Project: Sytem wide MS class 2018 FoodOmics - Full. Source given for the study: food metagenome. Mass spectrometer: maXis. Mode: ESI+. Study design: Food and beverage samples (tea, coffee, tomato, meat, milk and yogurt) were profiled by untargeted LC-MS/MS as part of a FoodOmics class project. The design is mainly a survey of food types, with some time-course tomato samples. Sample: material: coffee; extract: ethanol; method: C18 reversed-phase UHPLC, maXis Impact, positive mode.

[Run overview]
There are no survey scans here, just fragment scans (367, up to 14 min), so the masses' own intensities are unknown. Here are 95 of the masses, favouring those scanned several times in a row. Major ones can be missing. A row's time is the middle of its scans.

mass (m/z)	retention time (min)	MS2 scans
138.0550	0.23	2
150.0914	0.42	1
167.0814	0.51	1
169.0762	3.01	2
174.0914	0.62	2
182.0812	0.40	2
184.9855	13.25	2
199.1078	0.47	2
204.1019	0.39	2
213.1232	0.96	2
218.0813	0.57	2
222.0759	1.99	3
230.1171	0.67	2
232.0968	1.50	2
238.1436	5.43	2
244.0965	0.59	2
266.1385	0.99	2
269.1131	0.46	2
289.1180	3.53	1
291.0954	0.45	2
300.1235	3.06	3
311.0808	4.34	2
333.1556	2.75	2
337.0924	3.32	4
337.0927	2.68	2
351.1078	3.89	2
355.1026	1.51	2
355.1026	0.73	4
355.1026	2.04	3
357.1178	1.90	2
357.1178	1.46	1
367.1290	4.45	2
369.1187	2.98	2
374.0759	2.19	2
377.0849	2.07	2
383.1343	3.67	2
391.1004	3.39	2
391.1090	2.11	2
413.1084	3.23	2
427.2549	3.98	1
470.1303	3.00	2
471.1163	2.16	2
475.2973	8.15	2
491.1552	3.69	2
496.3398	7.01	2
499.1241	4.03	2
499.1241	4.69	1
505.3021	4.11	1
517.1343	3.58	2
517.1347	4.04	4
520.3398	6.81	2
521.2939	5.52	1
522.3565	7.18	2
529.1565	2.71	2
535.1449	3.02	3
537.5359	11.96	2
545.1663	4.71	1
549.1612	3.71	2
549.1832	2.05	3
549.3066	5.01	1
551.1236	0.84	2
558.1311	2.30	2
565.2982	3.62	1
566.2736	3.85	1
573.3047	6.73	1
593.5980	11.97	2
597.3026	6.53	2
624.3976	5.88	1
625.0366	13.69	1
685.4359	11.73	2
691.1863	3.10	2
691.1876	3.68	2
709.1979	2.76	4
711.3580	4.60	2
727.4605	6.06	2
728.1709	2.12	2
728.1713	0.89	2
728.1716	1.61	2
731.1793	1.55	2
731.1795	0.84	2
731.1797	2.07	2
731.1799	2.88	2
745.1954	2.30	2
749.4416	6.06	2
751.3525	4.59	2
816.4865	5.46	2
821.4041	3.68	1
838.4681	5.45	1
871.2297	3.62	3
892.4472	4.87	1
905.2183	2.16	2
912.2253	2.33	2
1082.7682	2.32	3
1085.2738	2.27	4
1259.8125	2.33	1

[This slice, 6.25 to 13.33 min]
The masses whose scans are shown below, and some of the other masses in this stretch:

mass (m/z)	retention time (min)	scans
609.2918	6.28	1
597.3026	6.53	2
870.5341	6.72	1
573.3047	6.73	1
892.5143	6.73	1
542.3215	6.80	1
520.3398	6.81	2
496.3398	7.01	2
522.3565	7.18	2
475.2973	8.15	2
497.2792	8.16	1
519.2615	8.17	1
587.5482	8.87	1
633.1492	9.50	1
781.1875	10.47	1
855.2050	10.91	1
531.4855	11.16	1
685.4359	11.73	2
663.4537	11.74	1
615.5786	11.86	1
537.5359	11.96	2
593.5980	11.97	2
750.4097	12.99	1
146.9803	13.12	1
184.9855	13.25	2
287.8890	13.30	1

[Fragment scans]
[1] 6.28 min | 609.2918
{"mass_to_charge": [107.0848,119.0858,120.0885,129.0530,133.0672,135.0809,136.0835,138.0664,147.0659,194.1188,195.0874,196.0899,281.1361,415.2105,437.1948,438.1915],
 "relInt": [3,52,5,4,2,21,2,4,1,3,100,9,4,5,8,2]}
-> Small ions: 135.0809 C9H11O+, 119.0858 C9H11+. No formula scored well. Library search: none.

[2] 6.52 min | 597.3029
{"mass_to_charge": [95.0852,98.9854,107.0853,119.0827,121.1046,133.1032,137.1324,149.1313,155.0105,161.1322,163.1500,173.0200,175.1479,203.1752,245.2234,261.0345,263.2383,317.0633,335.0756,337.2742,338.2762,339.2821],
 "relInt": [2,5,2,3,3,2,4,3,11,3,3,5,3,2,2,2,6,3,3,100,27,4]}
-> A weak lead: LPI 18:2, C27H49O12P, [M+H]+. Confidence 0.67.
Peaks:
  155.0105 C3H8O5P+
  173.0200 C3H10O6P+
  337.2742 C21H37O3+

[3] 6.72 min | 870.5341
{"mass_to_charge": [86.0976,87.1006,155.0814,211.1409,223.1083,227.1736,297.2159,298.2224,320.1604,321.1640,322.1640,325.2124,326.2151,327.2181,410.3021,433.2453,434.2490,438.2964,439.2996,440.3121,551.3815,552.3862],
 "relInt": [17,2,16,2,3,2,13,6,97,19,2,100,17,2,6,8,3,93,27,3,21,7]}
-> Best ion formula, uncertain: C45H72N7O10+. Confidence 0.64.
Peaks:
  155.0814 C7H11N2O2+
  297.2159 C14H27N5O2+•
  320.1604 C16H22N3O4+
  433.2453 C22H33N4O5+
  551.3815 C29H51N4O6+

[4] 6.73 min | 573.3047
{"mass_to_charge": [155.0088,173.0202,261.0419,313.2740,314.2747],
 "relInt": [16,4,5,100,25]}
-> Likely the lipid LPI 16:0 (C25H49O12P, [M+H]+). Confidence 0.89.
Peaks:
  313.2740 C19H37O3+

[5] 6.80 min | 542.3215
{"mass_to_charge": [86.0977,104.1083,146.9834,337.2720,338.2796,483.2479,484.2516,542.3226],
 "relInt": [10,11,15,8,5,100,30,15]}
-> Likely the lipid LPC 18:2 (C26H50NO7P, [M+Na]+). This scan alone may not settle the call. Confidence 0.76.
Peaks:
  146.9834 C4H4O4P+
  337.2720 C19H38NaO3+
  483.2479 C23H41NaO7P+ (loss of C3H9N)
  542.3226 precursor

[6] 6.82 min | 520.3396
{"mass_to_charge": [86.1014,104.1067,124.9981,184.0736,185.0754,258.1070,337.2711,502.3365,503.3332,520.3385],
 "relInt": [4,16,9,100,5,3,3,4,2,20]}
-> Elutes with scan 5, and the two masses fit one molecule, C26H50NO7P, as [M+Na]+ there and [M+H]+ here. Level 3: LPC 18:2 | C26H50NO7P | [M+H]+.
Peaks:
  104.1067 C5H14NO+
  184.0736 C5H15NO4P+
  520.3385 precursor

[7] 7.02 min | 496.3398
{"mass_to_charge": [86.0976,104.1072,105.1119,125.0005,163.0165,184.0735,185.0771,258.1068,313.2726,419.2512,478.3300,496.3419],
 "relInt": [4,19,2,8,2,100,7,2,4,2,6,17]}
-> Fragments are those of a lysophosphatidylcholine. Mass fits LPC 16:0, C24H50NO7P, as [M+H]+.
Peaks:
  104.1072 C5H14NO+
  125.0005 C2H6O4P+
  184.0735 C5H15NO4P+
  478.3300 C24H49NO6P+ (loss of H2O)
  496.3419 precursor

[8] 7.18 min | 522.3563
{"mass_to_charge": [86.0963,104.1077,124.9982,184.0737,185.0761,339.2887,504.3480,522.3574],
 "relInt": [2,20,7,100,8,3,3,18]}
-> Fragments are those of a lysophosphatidylcholine. Mass fits LPC 18:1, C26H52NO7P, as [M+H]+.
Peaks:
  104.1077 C5H14NO+
  184.0737 C5H15NO4P+
  522.3574 precursor

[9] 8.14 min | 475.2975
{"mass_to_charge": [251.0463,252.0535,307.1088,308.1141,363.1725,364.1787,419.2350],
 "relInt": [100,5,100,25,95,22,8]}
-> Ion C28H44O4P+, likely [M+H]+ of C28H43O4P; structure open. Confidence 0.90.
Peaks:
  251.0463 C12H12O4P+
  307.1088 C16H20O4P+ (loss of C12H24)
  363.1725 C20H28O4P+ (loss of C8H16)
  419.2350 C24H36O4P+ (loss of C4H8)

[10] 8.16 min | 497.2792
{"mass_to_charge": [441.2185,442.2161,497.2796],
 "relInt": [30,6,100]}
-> Elutes with scan 9, and together they fit one molecule, C28H43O4P, as [M+H]+ there and [M+Na]+ here. Going by this scan only: Ion C24H41N4O5S+, likely [M+H]+ of C24H40N4O5S; structure open. This scan alone may not settle the call. Confidence 0.75.
Peaks:
  441.2185 C20H33N4O5S+ (loss of C4H8)
  497.2796 precursor
Structure candidates for C24H40N4O5S [M+H]+, most likely first:
  Cc1c(C)c(S(=O)(=O)NC(N)=NCCCC(N)C(=O)OC(C)(C)C)c(C)c2c1OC(C)(C)CC2 (39%)
  Cc1c(C)c(S(=O)(=O)NC(N)=NCCCCNC(=O)OC(C)(C)C)c(C)c2c1OC(C)(C)CC2 (4%)
  something else (57%)

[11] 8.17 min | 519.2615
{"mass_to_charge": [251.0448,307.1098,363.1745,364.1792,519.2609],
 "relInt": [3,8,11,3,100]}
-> Elutes with scan 9, and the two masses fit one molecule, C28H43O4P, as [M+H]+ there and [M+2Na-H]+ here. From this scan alone: Ion C24H40N4NaO5S+, likely [M+Na]+ of C24H40N4O5S; structure open. Another ion of the same compound would help confirm this. Confidence 0.73.
Peaks:
  307.1098 C13H20N2NaO3S+
  519.2609 precursor

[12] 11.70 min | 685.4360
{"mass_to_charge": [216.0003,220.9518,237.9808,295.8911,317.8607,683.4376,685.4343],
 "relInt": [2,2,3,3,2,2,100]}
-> Composition C42H63NaO4P+; not identified further. Another ion of the same compound would help confirm this.

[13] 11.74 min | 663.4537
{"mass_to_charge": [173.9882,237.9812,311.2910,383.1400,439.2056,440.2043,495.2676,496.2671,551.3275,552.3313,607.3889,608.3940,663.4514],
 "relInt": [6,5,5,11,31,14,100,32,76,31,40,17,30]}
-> Neutral formula C42H63O4P ([M+H]+); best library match Tris(2,4-di-tert-butylphenyl)phosphate, SMILES CC(C)(C)c1ccc(OP(=O)(Oc2ccc(C(C)(C)C)cc2C(C)(C)C)Oc2ccc(C(C)(C)C)cc2C(C)(C)C)c(C(C)(C)C)c1.
Peaks:
  383.1400 C22H24O4P+
  495.2676 C30H40O4P+ (loss of C12H24)
  551.3275 C34H48O4P+ (loss of C8H16)
  607.3889 C38H56O4P+ (loss of C4H8)
  663.4514 precursor

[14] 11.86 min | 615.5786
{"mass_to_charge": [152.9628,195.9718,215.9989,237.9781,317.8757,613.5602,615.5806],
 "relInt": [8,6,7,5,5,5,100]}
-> Reads as inorganic or metal-containing ion. Confidence 0.80.

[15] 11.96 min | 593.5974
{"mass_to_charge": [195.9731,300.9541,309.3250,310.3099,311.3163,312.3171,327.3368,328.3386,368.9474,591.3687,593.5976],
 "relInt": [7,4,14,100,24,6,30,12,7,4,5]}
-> Tentatively CCCCCCCCCCCCCCCCCC(=O)NCCNC(=O)CCCCCCCCCCCCCCCCC or a related isomer (C38H76N2O2, [M+H]+). This scan alone may not settle the call. Confidence 0.69.
Peaks:
  310.3099 C20H40NO+
  327.3368 C20H43N2O+
  593.5976 precursor

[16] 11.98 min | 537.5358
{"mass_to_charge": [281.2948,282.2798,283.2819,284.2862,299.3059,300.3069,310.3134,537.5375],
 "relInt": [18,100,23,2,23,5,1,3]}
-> Tentatively N-[2-(hexadecanoylamino)ethyl]hexadecanamide, CCCCCCCCCCCCCCCC(=O)NCCNC(=O)CCCCCCCCCCCCCCC or a related isomer (C34H68N2O2, [M+H]+). Confidence 0.68. Likely class: Fatty Acyls.
Peaks:
  281.2948 C18H37N2+
  282.2798 C18H36NO+
  299.3059 C18H39N2O+
  537.5375 precursor

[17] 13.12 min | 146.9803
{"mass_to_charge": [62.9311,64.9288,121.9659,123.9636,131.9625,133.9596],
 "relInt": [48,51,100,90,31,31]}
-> Reads as inorganic or metal-containing ion. Confidence 0.80.

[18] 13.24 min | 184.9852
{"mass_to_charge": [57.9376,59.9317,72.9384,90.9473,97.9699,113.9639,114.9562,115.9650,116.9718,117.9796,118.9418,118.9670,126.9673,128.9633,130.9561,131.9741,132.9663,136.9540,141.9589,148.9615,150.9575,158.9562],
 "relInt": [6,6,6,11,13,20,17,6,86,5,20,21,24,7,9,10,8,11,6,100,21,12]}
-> Reads as inorganic or metal-containing ion. Confidence 0.80.

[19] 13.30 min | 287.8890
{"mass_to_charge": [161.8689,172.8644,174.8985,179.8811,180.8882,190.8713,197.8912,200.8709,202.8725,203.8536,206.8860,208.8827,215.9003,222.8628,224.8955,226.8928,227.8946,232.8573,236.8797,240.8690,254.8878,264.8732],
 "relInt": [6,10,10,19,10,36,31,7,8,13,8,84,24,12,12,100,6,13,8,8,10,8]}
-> Reads as inorganic or metal-containing ion. Confidence 0.80.

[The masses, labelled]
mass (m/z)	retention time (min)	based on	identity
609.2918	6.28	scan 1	not assigned
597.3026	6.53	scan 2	tentatively LPI 18:2, C27H49O12P [M+H]+
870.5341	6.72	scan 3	tentatively C45H72N7O10+
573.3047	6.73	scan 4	likely LPI 16:0, C25H49O12P [M+H]+
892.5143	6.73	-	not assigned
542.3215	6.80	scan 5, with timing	probably [M+Na]+ of the molecule that gives 520.3398 (LPC 18:2)
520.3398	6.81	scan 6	LPC 18:2, C26H50NO7P [M+H]+
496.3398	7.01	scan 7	LPC 16:0, C24H50NO7P [M+H]+
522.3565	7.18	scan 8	LPC 18:1, C26H52NO7P [M+H]+
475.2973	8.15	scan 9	probably C28H43O4P [M+H]+
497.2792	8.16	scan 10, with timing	probably C24H40N4O5S [M+H]+, though it may just be [M+Na]+ of the molecule that gives 475.2973 (C28H43O4P)
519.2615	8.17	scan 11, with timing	probably C24H40N4O5S [M+Na]+, though it may just be [M+2Na-H]+ of the molecule that gives 475.2973 (C28H43O4P)
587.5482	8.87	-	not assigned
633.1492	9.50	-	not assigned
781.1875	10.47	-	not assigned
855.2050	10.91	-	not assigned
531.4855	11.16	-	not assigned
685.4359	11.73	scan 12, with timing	probably [M+Na]+ of the molecule that gives 663.4537 (putatively Tris(2,4-di-tert-butylphenyl)phosphate), usually a lab contaminant
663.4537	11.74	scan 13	putatively Tris(2,4-di-tert-butylphenyl)phosphate, C42H63O4P [M+H]+, usually a lab contaminant
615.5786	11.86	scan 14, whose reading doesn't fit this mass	not assigned
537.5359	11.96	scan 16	tentatively N-[2-(hexadecanoylamino)ethyl]hexadecanamide or an isomer, C34H68N2O2 [M+H]+, usually a lab contaminant
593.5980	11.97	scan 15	tentatively CCCCCCCCCCCCCCCCCC(=O)NCCNC(=O)CCCCCCCCCCCCCCCCC or an isomer, C38H76N2O2 [M+H]+, usually a lab contaminant
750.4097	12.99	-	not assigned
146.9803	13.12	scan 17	probably an inorganic or metal-containing ion
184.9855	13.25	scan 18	probably an inorganic or metal-containing ion
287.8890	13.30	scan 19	probably an inorganic or metal-containing ion

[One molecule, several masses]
- At 6.81 min, 2 masses probably come from one molecule, LPC 18:2 (C26H50NO7P): 520.3398 [M+H]+ and 542.3215 [M+Na]+.
- At 11.74 min, 2 masses probably come from one molecule, putatively Tris(2,4-di-tert-butylphenyl)phosphate (C42H63O4P), usually a lab contaminant: 663.4537 [M+H]+ and 685.4359 [M+Na]+.